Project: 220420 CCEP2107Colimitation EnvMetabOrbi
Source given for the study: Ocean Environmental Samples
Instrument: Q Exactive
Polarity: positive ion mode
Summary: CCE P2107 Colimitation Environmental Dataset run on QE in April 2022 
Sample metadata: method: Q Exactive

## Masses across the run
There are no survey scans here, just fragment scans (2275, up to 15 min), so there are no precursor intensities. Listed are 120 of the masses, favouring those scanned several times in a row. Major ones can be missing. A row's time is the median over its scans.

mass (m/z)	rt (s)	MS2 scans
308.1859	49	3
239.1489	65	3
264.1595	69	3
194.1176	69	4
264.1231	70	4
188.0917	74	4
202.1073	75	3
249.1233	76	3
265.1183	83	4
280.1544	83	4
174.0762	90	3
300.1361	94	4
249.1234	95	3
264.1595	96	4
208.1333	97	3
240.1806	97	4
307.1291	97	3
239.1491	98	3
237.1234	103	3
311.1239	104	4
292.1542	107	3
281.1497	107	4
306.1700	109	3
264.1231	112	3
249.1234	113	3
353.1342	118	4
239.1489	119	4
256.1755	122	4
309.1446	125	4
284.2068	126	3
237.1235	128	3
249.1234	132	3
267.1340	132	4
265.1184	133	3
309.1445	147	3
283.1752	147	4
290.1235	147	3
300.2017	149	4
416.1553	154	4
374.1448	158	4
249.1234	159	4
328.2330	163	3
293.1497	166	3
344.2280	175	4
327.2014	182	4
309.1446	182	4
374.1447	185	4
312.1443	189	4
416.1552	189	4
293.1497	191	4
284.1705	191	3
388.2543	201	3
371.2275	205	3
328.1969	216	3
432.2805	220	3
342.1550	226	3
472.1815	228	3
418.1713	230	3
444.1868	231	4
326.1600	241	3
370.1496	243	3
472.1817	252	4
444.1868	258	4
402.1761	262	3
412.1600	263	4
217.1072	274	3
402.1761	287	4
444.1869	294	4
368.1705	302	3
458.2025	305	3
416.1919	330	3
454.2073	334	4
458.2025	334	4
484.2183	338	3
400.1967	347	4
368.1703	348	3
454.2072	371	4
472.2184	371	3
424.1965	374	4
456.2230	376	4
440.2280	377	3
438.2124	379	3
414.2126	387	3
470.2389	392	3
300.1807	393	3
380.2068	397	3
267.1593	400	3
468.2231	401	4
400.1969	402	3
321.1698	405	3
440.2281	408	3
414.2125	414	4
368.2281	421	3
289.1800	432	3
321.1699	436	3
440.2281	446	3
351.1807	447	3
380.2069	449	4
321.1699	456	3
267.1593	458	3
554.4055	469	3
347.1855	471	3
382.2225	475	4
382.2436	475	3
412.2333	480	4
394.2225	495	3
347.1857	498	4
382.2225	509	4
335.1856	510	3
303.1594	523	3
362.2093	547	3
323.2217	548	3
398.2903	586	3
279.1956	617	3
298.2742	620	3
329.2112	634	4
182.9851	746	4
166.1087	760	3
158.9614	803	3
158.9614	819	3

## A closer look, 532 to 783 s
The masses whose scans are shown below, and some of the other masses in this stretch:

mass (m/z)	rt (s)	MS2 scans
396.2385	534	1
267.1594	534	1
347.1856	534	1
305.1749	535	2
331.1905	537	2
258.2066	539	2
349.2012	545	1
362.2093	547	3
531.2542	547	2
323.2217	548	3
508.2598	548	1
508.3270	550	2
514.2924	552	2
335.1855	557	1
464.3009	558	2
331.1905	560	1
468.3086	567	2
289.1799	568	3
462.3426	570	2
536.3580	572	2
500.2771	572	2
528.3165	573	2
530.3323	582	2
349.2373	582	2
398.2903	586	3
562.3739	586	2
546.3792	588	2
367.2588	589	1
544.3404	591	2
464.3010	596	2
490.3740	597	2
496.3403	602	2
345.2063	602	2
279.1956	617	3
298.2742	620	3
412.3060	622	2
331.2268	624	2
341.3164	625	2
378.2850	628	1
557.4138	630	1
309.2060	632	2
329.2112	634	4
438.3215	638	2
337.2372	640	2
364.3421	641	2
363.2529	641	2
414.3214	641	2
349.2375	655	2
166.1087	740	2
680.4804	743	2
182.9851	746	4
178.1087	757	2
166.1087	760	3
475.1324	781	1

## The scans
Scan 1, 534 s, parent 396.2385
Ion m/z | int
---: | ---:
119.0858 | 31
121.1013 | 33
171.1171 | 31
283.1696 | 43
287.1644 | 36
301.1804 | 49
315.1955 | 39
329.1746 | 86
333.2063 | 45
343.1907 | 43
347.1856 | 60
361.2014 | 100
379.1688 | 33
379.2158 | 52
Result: C21H34NO6+; most likely C21H30O6 as [M+NH4]+. No structure assigned. Estimated probability 0.97.
Peak assignments: 119.0858 C9H11+; 121.1013 C9H13+; 171.1171 C13H15+; 283.1696 C19H23O2+; 287.1644 C18H23O3+; 301.1804 C19H25O3+; 315.1955 C20H27O3+; 329.1746 C20H25O4+; 333.2063 C20H29O4+ loss of CH5NO2; 343.1907 C21H27O4+ loss of 2 H2O + NH3; 347.1856 C20H27O5+; 361.2014 C21H29O5+ loss of H2O + NH3

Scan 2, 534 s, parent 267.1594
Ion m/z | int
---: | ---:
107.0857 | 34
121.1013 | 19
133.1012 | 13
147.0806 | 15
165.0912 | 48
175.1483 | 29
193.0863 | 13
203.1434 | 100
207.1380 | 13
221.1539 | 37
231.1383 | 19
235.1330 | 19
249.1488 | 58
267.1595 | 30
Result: The ion is C15H23O4+. Estimated probability 1.00. Class: Prenol lipids.
Peak assignments: 107.0857 C8H11+; 121.1013 C9H13+; 133.1012 C10H13+; 147.0806 C10H11O+; 165.0912 C10H13O2+; 175.1483 C13H19+ loss of C2H4O4; 193.0863 C11H13O3+ loss of C4H10O; 203.1434 C14H19O+ loss of CH2O2 + H2O; 207.1380 C13H19O2+ loss of C2H4O2; 221.1539 C14H21O2+ loss of CH2O2; 231.1383 C15H19O2+ loss of 2 H2O; 235.1330 C14H19O3+ loss of CH4O; 249.1488 C15H21O3+ loss of H2O; 267.1595 precursor

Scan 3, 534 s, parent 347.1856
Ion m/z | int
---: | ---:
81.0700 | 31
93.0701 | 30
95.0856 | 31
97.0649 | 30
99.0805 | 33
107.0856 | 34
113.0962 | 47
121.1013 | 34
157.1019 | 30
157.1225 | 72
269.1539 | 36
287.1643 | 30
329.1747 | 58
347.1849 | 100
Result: The ion is C20H27O5+. Estimated probability 1.00.
Peak assignments: 81.0700 C6H9+; 93.0701 C7H9+; 95.0856 C7H11+; 97.0649 C6H9O+; 99.0805 C6H11O+; 107.0856 C8H11+; 113.0962 C7H13O+; 121.1013 C9H13+; 157.1019 C12H13+; 157.1225 C9H17O2+; 269.1539 C18H21O2+ loss of C2H6O3; 287.1643 C18H23O3+ loss of C2H4O2; 329.1747 C20H25O4+ loss of H2O; 347.1849 precursor

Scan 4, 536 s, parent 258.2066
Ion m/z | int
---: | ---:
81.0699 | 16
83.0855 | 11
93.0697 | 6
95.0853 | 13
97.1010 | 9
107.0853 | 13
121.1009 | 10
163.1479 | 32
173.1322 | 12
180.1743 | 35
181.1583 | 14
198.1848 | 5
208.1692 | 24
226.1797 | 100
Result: The ion is C14H28NO3+. Estimated probability 1.00. Class: Fatty Acyls.
Peak assignments: 81.0699 C6H9+; 83.0855 C6H11+; 93.0697 C7H9+; 95.0853 C7H11+; 97.1010 C7H13+; 107.0853 C8H11+; 121.1009 C9H13+; 163.1479 C12H19+; 173.1322 C13H17+; 180.1743 C12H22N+ loss of C2H6O3; 181.1583 C12H21O+ loss of C2H7NO2; 198.1848 C12H24NO+ loss of C2H4O2; 208.1692 C13H22NO+; 226.1797 C13H24NO2+ loss of CH4O

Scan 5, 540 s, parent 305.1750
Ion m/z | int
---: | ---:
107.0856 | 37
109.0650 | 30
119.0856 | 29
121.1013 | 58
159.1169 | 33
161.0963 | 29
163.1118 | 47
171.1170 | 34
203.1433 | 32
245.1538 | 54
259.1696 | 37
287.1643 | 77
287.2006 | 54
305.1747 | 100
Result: The ion is C18H25O4+. Estimated probability 1.00.
Peak assignments: 107.0856 C8H11+; 109.0650 C7H9O+; 119.0856 C9H11+; 121.1013 C9H13+; 159.1169 C12H15+; 161.0963 C11H13O+; 163.1118 C11H15O+; 171.1170 C13H15+; 203.1433 C14H19O+; 245.1538 C16H21O2+ loss of C2H4O2; 259.1696 C17H23O2+ loss of CH2O2; 287.1643 C18H23O3+ loss of H2O; 305.1747 precursor

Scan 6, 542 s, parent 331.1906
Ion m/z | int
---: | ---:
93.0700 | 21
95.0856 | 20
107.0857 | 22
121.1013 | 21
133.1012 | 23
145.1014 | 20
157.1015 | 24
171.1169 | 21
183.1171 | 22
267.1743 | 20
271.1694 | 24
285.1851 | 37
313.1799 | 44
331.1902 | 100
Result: The ion is C20H27O4+. Estimated probability 1.00.
Peak assignments: 93.0700 C7H9+; 95.0856 C7H11+; 107.0857 C8H11+; 121.1013 C9H13+; 133.1012 C10H13+; 145.1014 C11H13+; 157.1015 C12H13+; 171.1169 C13H15+; 183.1171 C14H15+; 267.1743 C19H23O+ loss of CH2O2 + H2O; 271.1694 C18H23O2+ loss of C2H4O2; 285.1851 C19H25O2+ loss of CH2O2; 313.1799 C20H25O3+ loss of H2O; 331.1902 precursor

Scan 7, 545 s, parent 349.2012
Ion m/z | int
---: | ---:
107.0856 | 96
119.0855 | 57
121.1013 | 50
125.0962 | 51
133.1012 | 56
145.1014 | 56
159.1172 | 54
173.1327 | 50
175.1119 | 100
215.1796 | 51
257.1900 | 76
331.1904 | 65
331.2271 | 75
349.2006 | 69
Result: The ion is C20H29O5+. Estimated probability 1.00.
Peak assignments: 107.0856 C8H11+; 119.0855 C9H11+; 121.1013 C9H13+; 125.0962 C8H13O+; 133.1012 C10H13+; 145.1014 C11H13+; 159.1172 C12H15+; 173.1327 C13H17+; 175.1119 C12H15O+; 215.1796 C16H23+; 257.1900 C18H25O+ loss of C2H4O4; 331.1904 C20H27O4+ loss of H2O; 349.2006 precursor

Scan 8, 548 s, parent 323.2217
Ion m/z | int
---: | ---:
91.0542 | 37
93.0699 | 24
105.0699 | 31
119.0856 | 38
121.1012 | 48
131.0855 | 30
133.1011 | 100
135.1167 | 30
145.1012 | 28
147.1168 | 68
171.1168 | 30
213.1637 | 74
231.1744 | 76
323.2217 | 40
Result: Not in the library, but it fragments like Dihydrotestosterone (CC12CCC3C(CCC4CC(=O)CCC43C)C1CCC2O) offset by +31.9898 = +O2. Likely C19H30O4, observed as [M+H]+. The formula is firmer than the structure.
Peak assignments: 91.0542 C7H7+; 93.0699 C7H9+; 105.0699 C8H9+; 119.0856 C9H11+; 121.1012 C9H13+; 131.0855 C10H11+; 133.1011 C10H13+; 135.1167 C10H15+; 145.1012 C11H13+; 147.1168 C11H15+; 171.1168 C13H15+; 213.1637 C16H21+; 323.2217 precursor

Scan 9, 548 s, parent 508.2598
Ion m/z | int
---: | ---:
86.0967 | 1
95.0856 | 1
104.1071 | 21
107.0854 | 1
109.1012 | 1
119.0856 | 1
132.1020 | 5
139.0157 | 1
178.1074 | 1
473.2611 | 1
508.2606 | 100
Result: Formula candidates: C19H42NO14+ 0.57. Fragments with one fitting formula: 132.1020 C6H14NO2+, 104.1071 C5H14NO+.

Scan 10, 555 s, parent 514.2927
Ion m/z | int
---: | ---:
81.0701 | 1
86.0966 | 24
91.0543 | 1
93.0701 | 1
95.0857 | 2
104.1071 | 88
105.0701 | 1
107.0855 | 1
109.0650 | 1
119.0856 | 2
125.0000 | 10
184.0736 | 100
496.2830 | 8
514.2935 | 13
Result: [M+H]+ of LPC 18:5, C26H44NO7P (rule-based lipid annotation).
Peak assignments: 86.0966 C5H12N+; 104.1071 C5H14NO+; 125.0000 C2H6O4P+; 184.0736 C5H15NO4P+; 496.2830 C26H43NO6P+ loss of H2O; 514.2935 precursor

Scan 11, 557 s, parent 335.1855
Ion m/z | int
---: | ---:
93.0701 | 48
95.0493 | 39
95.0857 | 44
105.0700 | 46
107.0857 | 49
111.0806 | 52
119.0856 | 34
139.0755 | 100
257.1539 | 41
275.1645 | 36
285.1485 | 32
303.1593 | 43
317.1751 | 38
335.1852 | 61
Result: The ion is C19H27O5+. Estimated probability 1.00.
Peak assignments: 93.0701 C7H9+; 95.0493 C6H7O+; 95.0857 C7H11+; 105.0700 C8H9+; 107.0857 C8H11+; 111.0806 C7H11O+; 119.0856 C9H11+; 139.0755 C8H11O2+; 257.1539 C17H21O2+ loss of C2H6O3; 275.1645 C17H23O3+ loss of C2H4O2; 285.1485 C18H21O3+; 303.1593 C18H23O4+ loss of CH4O; 317.1751 C19H25O4+ loss of H2O; 335.1852 precursor

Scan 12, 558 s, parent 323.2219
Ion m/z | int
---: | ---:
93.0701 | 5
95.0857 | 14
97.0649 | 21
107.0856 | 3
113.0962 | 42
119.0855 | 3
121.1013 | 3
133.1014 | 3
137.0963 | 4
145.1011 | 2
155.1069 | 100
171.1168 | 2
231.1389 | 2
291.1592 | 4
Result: Ion formula probably C19H31O4+. Estimated probability 0.80.
Peak assignments: 93.0701 C7H9+; 95.0857 C7H11+; 97.0649 C6H9O+; 113.0962 C7H13O+; 155.1069 C9H15O2+

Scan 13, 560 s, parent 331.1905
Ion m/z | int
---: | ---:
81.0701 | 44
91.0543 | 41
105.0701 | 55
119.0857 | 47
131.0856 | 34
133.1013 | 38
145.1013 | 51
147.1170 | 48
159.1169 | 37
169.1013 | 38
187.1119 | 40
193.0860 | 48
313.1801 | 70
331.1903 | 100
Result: The ion is C20H27O4+. Estimated probability 1.00.
Peak assignments: 81.0701 C6H9+; 91.0543 C7H7+; 105.0701 C8H9+; 119.0857 C9H11+; 131.0856 C10H11+; 133.1013 C10H13+; 145.1013 C11H13+; 147.1170 C11H15+; 159.1169 C12H15+; 169.1013 C13H13+; 187.1119 C13H15O+; 193.0860 C11H13O3+; 313.1801 C20H25O3+ loss of H2O; 331.1903 precursor

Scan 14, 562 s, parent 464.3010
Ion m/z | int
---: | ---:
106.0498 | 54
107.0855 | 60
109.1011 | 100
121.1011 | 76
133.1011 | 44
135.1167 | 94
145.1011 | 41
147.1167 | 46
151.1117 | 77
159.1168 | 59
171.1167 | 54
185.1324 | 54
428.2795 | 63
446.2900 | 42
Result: The ion is C26H42NO6+. Estimated probability 1.00.
Peak assignments: 106.0498 C3H8NO3+; 107.0855 C8H11+; 109.1011 C8H13+; 121.1011 C9H13+; 133.1011 C10H13+; 135.1167 C10H15+; 145.1011 C11H13+; 147.1167 C11H15+; 151.1117 C10H15O+; 159.1168 C12H15+; 171.1167 C13H15+; 185.1324 C14H17+; 428.2795 C26H38NO4+ loss of 2 H2O; 446.2900 C26H40NO5+ loss of H2O

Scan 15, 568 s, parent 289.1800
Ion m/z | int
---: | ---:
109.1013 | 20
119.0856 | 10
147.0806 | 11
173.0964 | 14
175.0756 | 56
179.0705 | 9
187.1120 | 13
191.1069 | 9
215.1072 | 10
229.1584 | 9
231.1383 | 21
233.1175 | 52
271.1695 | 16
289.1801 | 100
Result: The ion is C18H25O3+. Estimated probability 1.00. Class: Prenol lipids. May be an in-source fragment.
Peak assignments: 109.1013 C8H13+; 119.0856 C9H11+; 147.0806 C10H11O+; 173.0964 C12H13O+; 175.0756 C11H11O2+; 179.0705 C10H11O3+; 187.1120 C13H15O+; 191.1069 C12H15O2+ loss of C6H10O; 215.1072 C14H15O2+ loss of C4H10O; 229.1584 C16H21O+ loss of C2H4O2; 231.1383 C15H19O2+ loss of C3H6O; 233.1175 C14H17O3+ loss of C4H8; 271.1695 C18H23O2+ loss of H2O; 289.1801 precursor

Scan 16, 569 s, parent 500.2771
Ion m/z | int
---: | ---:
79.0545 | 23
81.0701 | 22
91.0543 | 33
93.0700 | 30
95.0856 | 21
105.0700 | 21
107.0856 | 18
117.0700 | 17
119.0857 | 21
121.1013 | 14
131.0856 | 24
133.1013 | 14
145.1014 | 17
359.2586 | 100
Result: LPE 20:5, C25H42NO7P, [M+H]+; lysophosphatidylethanolamine by its class-specific fragments. The chain is known only by its carbons and double bonds.
Peak assignments: 79.0545 C6H7+; 81.0701 C6H9+; 91.0543 C7H7+; 93.0700 C7H9+; 95.0856 C7H11+; 105.0700 C8H9+; 107.0856 C8H11+; 117.0700 C9H9+; 119.0857 C9H11+; 121.1013 C9H13+; 131.0856 C10H11+; 133.1013 C10H13+; 145.1014 C11H13+; 359.2586 C23H35O3+

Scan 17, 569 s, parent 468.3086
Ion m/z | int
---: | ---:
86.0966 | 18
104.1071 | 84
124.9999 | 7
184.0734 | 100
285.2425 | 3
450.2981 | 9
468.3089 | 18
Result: lysophosphatidylcholine; LPC 14:0; C22H46NO7P; [M+H]+.
Peak assignments: 86.0966 C5H12N+; 104.1071 C5H14NO+; 124.9999 C2H6O4P+; 184.0734 C5H15NO4P+; 450.2981 C22H45NO6P+ loss of H2O; 468.3089 precursor

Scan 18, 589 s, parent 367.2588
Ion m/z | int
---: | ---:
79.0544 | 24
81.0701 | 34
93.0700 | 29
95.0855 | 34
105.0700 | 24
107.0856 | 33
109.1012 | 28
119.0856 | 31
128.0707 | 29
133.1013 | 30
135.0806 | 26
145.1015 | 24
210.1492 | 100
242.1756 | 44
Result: Formula candidates: C20H35N2O4+ 0.68. If C20H35N2O4+: fragment formulas: 242.1756 C13H24NO3+, 210.1492 C12H20NO2+, 145.1015 C11H13+, 135.0806 C9H11O+, 133.1013 C10H13+, 128.0707 C6H10NO2+, 119.0856 C9H11+, 109.1012 C8H13+, 107.0856 C8H11+, 105.0700 C8H9+, 95.0855 C7H11+, 93.0700 C7H9+, 81.0701 C6H9+, 79.0544 C6H7+.

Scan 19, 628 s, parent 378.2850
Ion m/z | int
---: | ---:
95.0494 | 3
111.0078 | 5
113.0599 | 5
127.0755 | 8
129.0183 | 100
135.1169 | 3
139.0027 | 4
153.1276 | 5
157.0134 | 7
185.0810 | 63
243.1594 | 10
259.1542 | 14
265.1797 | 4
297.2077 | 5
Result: C19H40NO6+; most likely C19H36O6 as [M+NH4]+. No structure assigned. Estimated probability 0.76.
Peak assignments: 111.0078 C5H3O3+; 113.0599 C6H9O2+; 127.0755 C7H11O2+; 129.0183 C5H5O4+; 153.1276 C10H17O+; 185.0810 C9H13O4+

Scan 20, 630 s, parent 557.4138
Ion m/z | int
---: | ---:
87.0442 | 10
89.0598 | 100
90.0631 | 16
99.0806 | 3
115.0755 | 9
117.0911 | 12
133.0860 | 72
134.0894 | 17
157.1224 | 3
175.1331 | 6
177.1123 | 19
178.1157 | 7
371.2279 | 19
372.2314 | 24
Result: Fragments with one fitting formula: 133.0860 C6H13O3+, 117.0911 C6H13O2+, 115.0755 C6H11O2+, 89.0598 C4H9O2+, 87.0442 C4H7O2+.

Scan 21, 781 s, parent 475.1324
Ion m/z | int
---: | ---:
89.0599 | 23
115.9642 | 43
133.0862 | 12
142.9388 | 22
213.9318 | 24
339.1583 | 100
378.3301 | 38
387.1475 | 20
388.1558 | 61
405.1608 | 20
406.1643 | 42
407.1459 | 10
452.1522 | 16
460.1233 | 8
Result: Fragments with one fitting formula: 133.0862 C6H13O3+, 89.0599 C4H9O2+.

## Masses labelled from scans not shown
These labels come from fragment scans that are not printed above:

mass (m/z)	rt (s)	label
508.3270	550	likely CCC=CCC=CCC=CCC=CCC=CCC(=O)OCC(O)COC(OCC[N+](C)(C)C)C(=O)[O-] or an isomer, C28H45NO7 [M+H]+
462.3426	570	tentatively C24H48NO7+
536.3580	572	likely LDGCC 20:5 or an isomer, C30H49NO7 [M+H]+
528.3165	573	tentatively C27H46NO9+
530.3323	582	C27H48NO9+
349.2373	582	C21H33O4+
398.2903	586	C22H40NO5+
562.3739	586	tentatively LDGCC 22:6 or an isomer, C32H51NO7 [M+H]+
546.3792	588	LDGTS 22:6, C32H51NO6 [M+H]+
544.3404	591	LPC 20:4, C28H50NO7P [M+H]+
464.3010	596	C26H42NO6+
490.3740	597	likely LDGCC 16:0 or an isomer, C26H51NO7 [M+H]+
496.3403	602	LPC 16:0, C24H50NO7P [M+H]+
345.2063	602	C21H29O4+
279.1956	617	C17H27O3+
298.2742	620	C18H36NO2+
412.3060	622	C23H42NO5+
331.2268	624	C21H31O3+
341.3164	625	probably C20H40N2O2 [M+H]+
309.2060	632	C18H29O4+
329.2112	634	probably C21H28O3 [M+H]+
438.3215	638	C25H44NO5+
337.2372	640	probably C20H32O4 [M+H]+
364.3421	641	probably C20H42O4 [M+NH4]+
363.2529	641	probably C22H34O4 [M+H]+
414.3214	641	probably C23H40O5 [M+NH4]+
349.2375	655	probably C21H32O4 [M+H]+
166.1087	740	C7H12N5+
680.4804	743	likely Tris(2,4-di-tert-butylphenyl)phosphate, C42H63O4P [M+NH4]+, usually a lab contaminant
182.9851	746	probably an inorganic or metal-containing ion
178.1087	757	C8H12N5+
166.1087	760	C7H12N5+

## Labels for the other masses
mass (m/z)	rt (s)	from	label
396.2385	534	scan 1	probably C21H30O6 [M+NH4]+
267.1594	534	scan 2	C15H23O4+
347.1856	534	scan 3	C20H27O5+
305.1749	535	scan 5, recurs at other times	C18H25O4+ (perhaps background, or a peak's tail)
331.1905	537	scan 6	C20H27O4+
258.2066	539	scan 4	C14H28NO3+
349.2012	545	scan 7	C20H29O5+
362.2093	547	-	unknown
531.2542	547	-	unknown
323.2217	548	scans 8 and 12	probably C19H30O4 [M+H]+
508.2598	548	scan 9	unknown
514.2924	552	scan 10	LPC 18:5, C26H44NO7P [M+H]+
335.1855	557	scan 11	C19H27O5+
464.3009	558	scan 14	C26H42NO6+
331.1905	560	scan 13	C20H27O4+
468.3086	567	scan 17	LPC 14:0, C22H46NO7P [M+H]+
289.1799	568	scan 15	C18H25O3+
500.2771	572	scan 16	LPE 20:5, C25H42NO7P [M+H]+
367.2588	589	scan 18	unknown
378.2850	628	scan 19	probably C19H36O6 [M+NH4]+
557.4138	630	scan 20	unknown
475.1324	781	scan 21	unknown